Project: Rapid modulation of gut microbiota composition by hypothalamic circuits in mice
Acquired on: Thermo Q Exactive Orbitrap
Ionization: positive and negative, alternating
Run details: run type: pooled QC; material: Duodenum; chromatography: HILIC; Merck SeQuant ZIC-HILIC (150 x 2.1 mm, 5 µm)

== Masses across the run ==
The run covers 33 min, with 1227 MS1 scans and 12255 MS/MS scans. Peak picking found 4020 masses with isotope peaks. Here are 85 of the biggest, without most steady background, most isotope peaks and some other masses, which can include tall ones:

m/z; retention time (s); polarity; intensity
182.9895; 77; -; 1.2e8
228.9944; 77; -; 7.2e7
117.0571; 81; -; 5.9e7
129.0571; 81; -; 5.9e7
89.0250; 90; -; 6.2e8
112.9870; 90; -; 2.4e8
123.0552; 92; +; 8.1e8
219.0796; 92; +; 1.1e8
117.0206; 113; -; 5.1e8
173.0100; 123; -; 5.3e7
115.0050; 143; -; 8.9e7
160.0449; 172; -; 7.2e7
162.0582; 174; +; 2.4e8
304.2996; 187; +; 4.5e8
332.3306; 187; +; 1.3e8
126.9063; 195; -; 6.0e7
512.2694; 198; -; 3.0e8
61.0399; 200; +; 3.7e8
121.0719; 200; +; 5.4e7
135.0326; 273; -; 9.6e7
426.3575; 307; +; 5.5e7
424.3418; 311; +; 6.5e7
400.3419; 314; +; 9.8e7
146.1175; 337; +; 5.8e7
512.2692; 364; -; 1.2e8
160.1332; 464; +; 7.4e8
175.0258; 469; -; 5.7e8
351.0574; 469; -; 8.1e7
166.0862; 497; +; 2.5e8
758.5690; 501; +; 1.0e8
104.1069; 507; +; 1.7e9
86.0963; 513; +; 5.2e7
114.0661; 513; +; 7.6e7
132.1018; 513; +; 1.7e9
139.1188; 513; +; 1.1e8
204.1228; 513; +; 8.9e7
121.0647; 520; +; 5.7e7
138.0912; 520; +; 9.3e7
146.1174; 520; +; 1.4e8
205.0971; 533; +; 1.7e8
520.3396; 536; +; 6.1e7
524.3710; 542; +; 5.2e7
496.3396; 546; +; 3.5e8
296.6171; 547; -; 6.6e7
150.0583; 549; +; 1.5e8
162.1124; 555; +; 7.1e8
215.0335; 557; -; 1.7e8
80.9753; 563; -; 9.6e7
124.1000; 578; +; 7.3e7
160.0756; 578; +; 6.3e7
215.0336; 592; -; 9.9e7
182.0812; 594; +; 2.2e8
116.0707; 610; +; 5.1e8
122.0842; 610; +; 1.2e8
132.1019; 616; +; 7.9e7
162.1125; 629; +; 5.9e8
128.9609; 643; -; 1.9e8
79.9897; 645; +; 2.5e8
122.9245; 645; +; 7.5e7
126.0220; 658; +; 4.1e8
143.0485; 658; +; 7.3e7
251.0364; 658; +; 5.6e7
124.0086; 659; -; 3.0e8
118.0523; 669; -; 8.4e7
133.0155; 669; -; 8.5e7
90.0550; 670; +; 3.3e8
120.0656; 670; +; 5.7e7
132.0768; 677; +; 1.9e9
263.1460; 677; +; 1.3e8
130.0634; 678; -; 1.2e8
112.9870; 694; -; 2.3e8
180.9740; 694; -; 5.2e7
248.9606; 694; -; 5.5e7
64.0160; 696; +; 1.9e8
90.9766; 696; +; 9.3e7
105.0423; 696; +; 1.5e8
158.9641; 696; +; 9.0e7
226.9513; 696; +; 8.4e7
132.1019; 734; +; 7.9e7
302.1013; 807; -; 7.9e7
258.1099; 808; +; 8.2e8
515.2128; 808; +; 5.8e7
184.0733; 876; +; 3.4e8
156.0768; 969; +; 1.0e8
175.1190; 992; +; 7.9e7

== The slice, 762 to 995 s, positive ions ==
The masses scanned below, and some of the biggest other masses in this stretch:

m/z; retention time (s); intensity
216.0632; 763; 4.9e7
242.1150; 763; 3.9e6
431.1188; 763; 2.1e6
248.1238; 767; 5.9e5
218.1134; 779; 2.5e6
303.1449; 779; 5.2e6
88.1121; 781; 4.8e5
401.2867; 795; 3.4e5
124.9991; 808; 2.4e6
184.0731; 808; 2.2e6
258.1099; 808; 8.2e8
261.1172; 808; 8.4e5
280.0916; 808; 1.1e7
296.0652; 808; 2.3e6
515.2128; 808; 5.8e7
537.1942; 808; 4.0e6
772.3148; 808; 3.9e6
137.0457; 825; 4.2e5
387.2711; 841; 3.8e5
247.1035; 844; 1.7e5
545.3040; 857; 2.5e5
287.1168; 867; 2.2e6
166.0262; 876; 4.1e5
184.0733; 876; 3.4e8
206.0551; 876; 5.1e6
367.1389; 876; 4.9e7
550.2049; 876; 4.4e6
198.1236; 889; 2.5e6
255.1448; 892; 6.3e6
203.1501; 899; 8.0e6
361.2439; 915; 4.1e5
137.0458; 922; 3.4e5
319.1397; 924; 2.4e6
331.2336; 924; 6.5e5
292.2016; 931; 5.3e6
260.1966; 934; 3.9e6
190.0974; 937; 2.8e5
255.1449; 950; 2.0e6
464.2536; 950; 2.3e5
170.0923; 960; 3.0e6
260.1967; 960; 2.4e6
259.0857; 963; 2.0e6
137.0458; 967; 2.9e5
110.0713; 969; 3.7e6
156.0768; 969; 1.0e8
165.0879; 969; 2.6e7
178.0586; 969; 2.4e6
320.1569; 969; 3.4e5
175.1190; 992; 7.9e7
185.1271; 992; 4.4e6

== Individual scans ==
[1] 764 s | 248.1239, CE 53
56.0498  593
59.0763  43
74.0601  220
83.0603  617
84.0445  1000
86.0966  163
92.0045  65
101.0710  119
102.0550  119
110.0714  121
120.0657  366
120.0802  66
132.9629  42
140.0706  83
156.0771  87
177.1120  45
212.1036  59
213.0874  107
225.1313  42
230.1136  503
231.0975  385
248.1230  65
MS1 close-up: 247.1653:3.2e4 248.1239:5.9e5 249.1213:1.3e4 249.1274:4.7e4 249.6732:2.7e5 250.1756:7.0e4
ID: Tentatively Glutaminyl-threonine, CC(O)C(NC(=O)C(N)CCC(N)=O)C(=O)O or a related isomer (C9H17N3O5, [M+H]+). Class: Carboxylic acids and derivatives.
Peaks:
  248.1230: C9H18N3O5+ precursor
  231.0975: C9H15N2O5+ loss of NH3
  230.1136: C9H16N3O4+ loss of H2O
  213.0874: C9H13N2O4+ loss of H2O + NH3
  212.1036: C9H14N3O3+ loss of 2 H2O
  177.1120: C8H17O4+ loss of CHN3O
  156.0771: C6H10N3O2+ loss of C3H8O3
  140.0706: C7H10NO2+
  120.0802: C8H10N+
  120.0657: C4H10NO3+
  110.0714: C5H8N3+
  102.0550: C4H8NO2+
  101.0710: C4H9N2O+
  86.0966: C5H12N+
  84.0445: C4H6NO+
  83.0603: C4H7N2+
  74.0601: C3H8NO+
  56.0498: C3H6N+

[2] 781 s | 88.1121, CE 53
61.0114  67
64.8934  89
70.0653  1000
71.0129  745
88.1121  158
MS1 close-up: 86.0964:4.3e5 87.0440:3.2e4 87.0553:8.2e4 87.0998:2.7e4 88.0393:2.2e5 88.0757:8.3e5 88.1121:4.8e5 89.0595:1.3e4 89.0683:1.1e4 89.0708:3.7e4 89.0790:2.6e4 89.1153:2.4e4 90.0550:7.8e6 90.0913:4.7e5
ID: Ion formula C5H14N+; adduct and structure open. The spectrum may be mixed.

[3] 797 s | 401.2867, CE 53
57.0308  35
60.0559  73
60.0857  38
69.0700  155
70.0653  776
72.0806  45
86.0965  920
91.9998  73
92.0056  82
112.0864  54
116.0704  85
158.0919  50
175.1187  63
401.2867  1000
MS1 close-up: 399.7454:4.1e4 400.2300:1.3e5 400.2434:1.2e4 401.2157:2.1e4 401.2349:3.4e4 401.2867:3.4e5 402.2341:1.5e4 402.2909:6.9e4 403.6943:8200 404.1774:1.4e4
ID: Likely isoleucylleucylarginine, CCC(C)C(N)C(=O)NC(CC(C)C)C(=O)NC(CCCN=C(N)N)C(=O)O or a close isomer (C18H36N6O4, [M+H]+). Class: Polypeptides.
Peaks:
  401.2867: C18H37N6O4+ precursor
  175.1187: C6H15N4O2+
  158.0919: C6H12N3O2+
  116.0704: C5H10NO2+
  112.0864: C5H10N3+
  86.0965: C5H12N+
  72.0806: C4H10N+
  70.0653: C4H8N+
  69.0700: C5H9+

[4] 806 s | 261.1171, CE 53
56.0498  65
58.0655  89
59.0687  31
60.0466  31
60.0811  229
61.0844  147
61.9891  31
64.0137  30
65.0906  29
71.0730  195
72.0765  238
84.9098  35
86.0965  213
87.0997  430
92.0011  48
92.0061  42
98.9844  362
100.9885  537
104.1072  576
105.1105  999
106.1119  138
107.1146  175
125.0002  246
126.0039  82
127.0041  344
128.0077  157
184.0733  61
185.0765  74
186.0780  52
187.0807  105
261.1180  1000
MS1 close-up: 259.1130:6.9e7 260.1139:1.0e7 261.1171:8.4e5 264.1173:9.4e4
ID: Fragments with one fitting formula: 60.0811 C3H10N+, 58.0655 C3H8N+, 56.0498 C3H6N+.

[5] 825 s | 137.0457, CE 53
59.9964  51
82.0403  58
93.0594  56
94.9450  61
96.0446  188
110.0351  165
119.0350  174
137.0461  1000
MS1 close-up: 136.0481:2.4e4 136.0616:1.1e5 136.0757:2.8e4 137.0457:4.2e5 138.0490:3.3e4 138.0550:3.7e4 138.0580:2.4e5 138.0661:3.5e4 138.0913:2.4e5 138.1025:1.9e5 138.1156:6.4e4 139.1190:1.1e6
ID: Likely Hypoxanthine, Oc1ncnc2nc[nH]c12 (C5H4N4O, [M+H]+).
Peaks:
  137.0461: C5H5N4O+ precursor
  119.0350: C5H3N4+ loss of H2O
  110.0351: C4H4N3O+ loss of HCN
  82.0403: C3H4N3+ loss of C2HNO
Possible structures for C5H4N4O [M+H]+ (probability):
  Hypoxanthine, Oc1ncnc2nc[nH]c12: 0.72
  Allopurinol, Oc1ncnc2n[nH]cc12: 0.05
  not listed: 0.23

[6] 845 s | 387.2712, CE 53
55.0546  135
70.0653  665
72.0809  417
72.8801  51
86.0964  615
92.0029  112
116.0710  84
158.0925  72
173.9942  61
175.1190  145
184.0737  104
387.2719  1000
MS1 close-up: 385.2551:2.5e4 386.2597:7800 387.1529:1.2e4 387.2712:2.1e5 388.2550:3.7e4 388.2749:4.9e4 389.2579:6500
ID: Tentatively VIR, CCC(C)C(NC(=O)C(N)C(C)C)C(=O)NC(CCCN=C(N)N)C(=O)O or a related isomer (C17H34N6O4, [M+H]+).
Peaks:
  387.2719: C17H35N6O4+ precursor
  175.1190: C6H15N4O2+
  158.0925: C6H12N3O2+
  116.0710: C5H10NO2+
  86.0964: C5H12N+
  72.0809: C4H10N+
  70.0653: C4H8N+
  55.0546: C4H7+
Possible structures for C17H34N6O4 [M+H]+ (probability):
  VIR, CCC(C)C(NC(=O)C(N)C(C)C)C(=O)NC(CCCN=C(N)N)C(=O)O: 0.18
  valylleucylarginine, CC(C)CC(NC(=O)C(N)C(C)C)C(=O)NC(CCCN=C(N)N)C(=O)O: 0.10
  not listed: 0.72

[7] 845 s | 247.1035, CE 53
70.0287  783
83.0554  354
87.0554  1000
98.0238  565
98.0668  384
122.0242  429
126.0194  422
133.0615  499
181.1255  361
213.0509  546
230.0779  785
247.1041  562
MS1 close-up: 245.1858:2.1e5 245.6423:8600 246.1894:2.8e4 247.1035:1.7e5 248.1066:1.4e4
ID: Ion formula probably C8H15N4O5+.
Peaks:
  247.1041: C8H15N4O5+ precursor
  230.0779: C8H12N3O5+ loss of NH3
  133.0615: C4H9N2O3+
  126.0194: C5H4NO3+
  122.0242: C6H4NO2+
  98.0238: C4H4NO2+
  87.0554: C3H7N2O+
  70.0287: C3H4NO+
Possible structures for C8H14N4O5 [M+H]+ (probability):
  Asparaginyl-asparagine, NC(=O)CC(N)C(=O)NC(CC(N)=O)C(=O)O: 0.39
  NCC(=O)NCC(=O)NCC(=O)NCC(=O)O: 0.15
  Gly-Gly-Asn, NCC(=O)NCC(=O)NC(CC(N)=O)C(=O)O: 0.07
  not listed: 0.39

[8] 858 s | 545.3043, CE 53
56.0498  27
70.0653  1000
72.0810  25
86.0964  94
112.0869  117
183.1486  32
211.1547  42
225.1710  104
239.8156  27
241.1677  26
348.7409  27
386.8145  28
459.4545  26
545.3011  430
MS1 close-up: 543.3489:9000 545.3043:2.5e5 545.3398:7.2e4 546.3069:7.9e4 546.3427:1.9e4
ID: Fragments with one fitting formula: 112.0869 C5H10N3+, 86.0964 C5H12N+, 70.0653 C4H8N+. Possible markers: 70.0653 (proline immonium).

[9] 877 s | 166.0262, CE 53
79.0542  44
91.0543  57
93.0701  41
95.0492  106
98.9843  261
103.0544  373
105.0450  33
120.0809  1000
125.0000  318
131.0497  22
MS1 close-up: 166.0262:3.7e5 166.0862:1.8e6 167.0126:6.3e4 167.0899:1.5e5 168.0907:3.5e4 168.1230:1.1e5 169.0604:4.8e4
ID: No annotation. The spectrum may be mixed.

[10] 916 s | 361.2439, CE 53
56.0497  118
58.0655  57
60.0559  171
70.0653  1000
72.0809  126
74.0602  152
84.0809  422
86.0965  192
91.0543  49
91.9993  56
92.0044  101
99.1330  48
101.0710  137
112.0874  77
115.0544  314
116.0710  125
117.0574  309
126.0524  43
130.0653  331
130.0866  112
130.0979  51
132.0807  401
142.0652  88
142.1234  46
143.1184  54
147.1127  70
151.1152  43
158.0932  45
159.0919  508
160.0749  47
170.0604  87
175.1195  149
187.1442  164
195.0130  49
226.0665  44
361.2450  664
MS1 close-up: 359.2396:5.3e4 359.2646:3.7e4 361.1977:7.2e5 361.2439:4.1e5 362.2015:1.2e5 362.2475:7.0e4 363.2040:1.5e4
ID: Fragments with one fitting formula: 159.0919 C10H11N2+, 147.1127 C6H15N2O2+, 143.1184 C7H15N2O+, 142.0652 C10H8N+, 132.0807 C9H10N+, 130.0979 C5H12N3O+, 130.0866 C6H12NO2+, 130.0653 C9H8N+, 116.0710 C5H10NO2+, 115.0544 C9H7+, 112.0874 C5H10N3+, 101.0710 C4H9N2O+, 86.0965 C5H12N+, 84.0809 C5H10N+, 74.0602 C3H8NO+, 72.0809 C4H10N+, 70.0653 C4H8N+, 58.0655 C3H8N+, 56.0497 C3H6N+. Possible markers: 159.0919 (tryptophan immonium), 130.0653 (indole methylene), 86.0965 (leucine or isoleucine immonium). Ranked ion formulas (unconfirmed): C16H33N4O5+, score 0.28. The spectrum may be mixed.

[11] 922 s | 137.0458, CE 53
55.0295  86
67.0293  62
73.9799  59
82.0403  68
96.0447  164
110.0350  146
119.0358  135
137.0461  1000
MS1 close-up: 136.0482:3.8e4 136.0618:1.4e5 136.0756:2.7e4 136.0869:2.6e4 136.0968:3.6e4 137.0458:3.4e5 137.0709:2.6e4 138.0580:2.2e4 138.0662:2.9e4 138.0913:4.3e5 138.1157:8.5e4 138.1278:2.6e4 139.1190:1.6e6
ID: Likely Hypoxanthine, Oc1ncnc2nc[nH]c12 (C5H4N4O, [M+H]+).
Peaks:
  137.0461: C5H5N4O+ precursor
  119.0358: C5H3N4+ loss of H2O
  110.0350: C4H4N3O+ loss of HCN
  82.0403: C3H4N3+ loss of C2HNO
  67.0293: C3H3N2+ loss of C2H2N2O
  55.0295: C2H3N2+ loss of C3H2N2O
Possible structures for C5H4N4O [M+H]+ (probability):
  Hypoxanthine, Oc1ncnc2nc[nH]c12: 0.75
  Allopurinol, Oc1ncnc2n[nH]cc12: 0.05
  not listed: 0.20

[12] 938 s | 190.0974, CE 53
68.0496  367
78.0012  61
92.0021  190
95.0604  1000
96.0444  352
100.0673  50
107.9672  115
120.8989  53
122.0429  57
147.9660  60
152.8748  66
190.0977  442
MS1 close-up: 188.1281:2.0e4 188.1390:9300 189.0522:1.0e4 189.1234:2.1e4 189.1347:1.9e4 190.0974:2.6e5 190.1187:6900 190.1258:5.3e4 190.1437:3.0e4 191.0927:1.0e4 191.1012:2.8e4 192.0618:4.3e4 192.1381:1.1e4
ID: Ion formula probably C10H12N3O+. This spectrum alone may not be enough to confirm it.
Peaks:
  190.0977: C10H12N3O+ precursor
  96.0444: C5H6NO+ loss of C5H6N2
  95.0604: C5H7N2+ loss of C5H5NO
  68.0496: C4H6N+

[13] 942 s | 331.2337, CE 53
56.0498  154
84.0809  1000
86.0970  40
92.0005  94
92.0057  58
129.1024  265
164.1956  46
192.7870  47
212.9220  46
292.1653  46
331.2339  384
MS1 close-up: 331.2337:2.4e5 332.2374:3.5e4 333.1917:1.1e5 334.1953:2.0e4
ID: Ion C15H31N4O4+, likely [M+H]+ of C15H30N4O4; structure open.
Peaks:
  331.2339: C15H31N4O4+ precursor
  129.1024: C6H13N2O+
  86.0970: C5H12N+
  84.0809: C5H10N+
  56.0498: C3H6N+
Possible structures for C15H30N4O4 [M+H]+ (probability):
  Lys-Ile-Ala, CCC(C)C(NC(=O)C(N)CCCCN)C(=O)NC(C)C(=O)O: 0.18
  Lys-Leu-Ala, CC(C)CC(NC(=O)C(N)CCCCN)C(=O)NC(C)C(=O)O: 0.04
  not listed: 0.78

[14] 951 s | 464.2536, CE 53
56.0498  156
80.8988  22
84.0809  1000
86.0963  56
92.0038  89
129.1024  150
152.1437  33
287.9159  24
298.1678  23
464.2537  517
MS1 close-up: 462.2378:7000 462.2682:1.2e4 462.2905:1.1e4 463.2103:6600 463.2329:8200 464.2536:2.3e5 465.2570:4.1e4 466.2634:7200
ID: Fragments with one fitting formula: 129.1024 C6H13N2O+, 86.0963 C5H12N+, 84.0809 C5H10N+, 56.0498 C3H6N+. Possible markers: 84.0809 (lysine or pipecolate immonium). Ranked ion formulas (unconfirmed): C27H34N3O4+, score 0.15; C19H38N5O6S+, score 0.11.

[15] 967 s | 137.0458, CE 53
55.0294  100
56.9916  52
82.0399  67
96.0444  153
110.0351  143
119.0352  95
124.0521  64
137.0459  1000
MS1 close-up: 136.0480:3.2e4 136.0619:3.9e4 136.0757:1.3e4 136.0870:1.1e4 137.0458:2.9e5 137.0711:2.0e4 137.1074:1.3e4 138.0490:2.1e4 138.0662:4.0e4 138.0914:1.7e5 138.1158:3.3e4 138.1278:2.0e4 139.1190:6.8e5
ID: Likely Hypoxanthine, Oc1ncnc2nc[nH]c12 (C5H4N4O, [M+H]+).
Peaks:
  137.0459: C5H5N4O+ precursor
  119.0352: C5H3N4+ loss of H2O
  110.0351: C4H4N3O+ loss of HCN
  82.0399: C3H4N3+ loss of C2HNO
  55.0294: C2H3N2+ loss of C3H2N2O
Possible structures for C5H4N4O [M+H]+ (probability):
  Hypoxanthine, Oc1ncnc2nc[nH]c12: 0.75
  Allopurinol, Oc1ncnc2n[nH]cc12: 0.05
  not listed: 0.20

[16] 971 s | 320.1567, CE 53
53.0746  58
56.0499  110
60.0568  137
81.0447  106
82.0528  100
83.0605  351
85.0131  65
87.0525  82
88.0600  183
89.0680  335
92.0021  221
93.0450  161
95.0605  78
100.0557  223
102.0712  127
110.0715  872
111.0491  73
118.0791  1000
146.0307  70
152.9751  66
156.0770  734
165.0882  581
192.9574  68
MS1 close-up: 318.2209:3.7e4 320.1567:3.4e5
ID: Fragments with one fitting formula: 156.0770 C6H10N3O2+, 110.0715 C5H8N3+, 95.0605 C5H7N2+, 93.0450 C5H5N2+, 83.0605 C4H7N2+, 81.0447 C4H5N2+, 56.0499 C3H6N+. Possible markers: 110.0715 (histidine immonium).

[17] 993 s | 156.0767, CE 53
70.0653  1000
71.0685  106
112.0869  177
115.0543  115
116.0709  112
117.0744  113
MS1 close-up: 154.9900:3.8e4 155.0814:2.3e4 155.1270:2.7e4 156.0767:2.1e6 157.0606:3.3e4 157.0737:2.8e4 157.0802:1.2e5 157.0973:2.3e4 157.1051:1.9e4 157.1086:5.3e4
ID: Ion formula C6H10N3O2+; adduct and structure open.
Peaks:
  116.0709: C5H10NO2+ loss of CN2
  112.0869: C5H10N3+ loss of CO2
  70.0653: C4H8N+ loss of C2H2N2O2

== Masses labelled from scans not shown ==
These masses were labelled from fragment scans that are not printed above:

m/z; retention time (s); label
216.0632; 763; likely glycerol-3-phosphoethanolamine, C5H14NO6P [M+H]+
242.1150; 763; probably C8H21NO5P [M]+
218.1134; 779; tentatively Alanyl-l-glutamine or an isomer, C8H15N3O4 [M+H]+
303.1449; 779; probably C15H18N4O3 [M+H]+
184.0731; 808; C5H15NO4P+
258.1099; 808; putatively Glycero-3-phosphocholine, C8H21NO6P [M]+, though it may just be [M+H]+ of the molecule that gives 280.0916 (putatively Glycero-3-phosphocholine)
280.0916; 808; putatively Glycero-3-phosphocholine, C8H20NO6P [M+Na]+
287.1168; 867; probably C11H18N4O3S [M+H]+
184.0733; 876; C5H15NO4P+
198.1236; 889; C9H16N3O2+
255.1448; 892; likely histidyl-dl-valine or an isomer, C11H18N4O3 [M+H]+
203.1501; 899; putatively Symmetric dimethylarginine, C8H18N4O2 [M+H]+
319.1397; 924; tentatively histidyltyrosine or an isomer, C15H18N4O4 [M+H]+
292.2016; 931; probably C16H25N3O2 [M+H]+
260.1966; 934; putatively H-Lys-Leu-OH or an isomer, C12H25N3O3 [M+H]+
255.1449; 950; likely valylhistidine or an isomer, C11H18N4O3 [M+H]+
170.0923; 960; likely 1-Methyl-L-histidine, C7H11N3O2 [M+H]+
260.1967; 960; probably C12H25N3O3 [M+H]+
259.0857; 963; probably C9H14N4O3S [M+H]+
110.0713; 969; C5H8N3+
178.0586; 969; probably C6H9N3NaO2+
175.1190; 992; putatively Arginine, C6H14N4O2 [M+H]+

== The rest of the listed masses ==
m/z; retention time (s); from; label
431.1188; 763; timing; probably [2M+H]+ of the molecule that gives 216.0632 (likely glycerol-3-phosphoethanolamine)
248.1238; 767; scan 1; tentatively Glutaminyl-threonine or an isomer, C9H17N3O5 [M+H]+
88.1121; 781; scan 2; probably C5H14N+ (the spectrum may be mixed)
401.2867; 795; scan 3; likely isoleucylleucylarginine or an isomer, C18H36N6O4 [M+H]+
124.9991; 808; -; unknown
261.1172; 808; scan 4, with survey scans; probably an isotope peak of 258.1099
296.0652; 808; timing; probably [M+K]+ of the molecule that gives 280.0916 (putatively Glycero-3-phosphocholine)
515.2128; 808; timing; probably [2M+H]+ of the molecule that gives 280.0916 (putatively Glycero-3-phosphocholine)
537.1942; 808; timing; probably [2M+Na]+ of the molecule that gives 280.0916 (putatively Glycero-3-phosphocholine)
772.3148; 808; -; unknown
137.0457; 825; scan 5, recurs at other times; likely Hypoxanthine, C5H4N4O [M+H]+ (perhaps background, or a peak's tail)
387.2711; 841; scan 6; tentatively VIR or an isomer, C17H34N6O4 [M+H]+
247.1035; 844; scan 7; tentatively C8H15N4O5+
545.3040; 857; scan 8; unknown
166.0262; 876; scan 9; unknown
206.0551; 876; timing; probably [M+Na]+ of the molecule that gives 184.0733 (C5H14NO4P)
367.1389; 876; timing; probably [2M+H]+ of the molecule that gives 184.0733 (C5H14NO4P)
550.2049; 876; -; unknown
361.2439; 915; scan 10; unknown
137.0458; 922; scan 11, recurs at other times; likely Hypoxanthine, C5H4N4O [M+H]+ (perhaps background, or a peak's tail)
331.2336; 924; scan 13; probably C15H30N4O4 [M+H]+
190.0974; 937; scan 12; tentatively C10H12N3O+
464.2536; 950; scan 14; unknown
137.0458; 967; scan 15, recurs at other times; likely Hypoxanthine, C5H4N4O [M+H]+ (perhaps background, or a peak's tail)
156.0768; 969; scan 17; C6H10N3O2+
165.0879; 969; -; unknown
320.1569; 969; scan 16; unknown
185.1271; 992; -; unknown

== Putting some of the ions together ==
- At 763 s, 2 masses probably come from one molecule, likely glycerol-3-phosphoethanolamine (C5H14NO6P): 216.0632 [M+H]+ and 431.1188 [2M+H]+.
- At 808 s, 4 masses probably come from one molecule, putatively Glycero-3-phosphocholine (C8H20NO6P): 280.0916 [M+Na]+, 296.0652 [M+K]+, 515.2128 [2M+H]+ and 537.1942 [2M+Na]+.
- At 876 s, 3 masses probably come from one molecule, C5H14NO4P: 184.0733 [M+H]+, 206.0551 [M+Na]+ and 367.1389 [2M+H]+.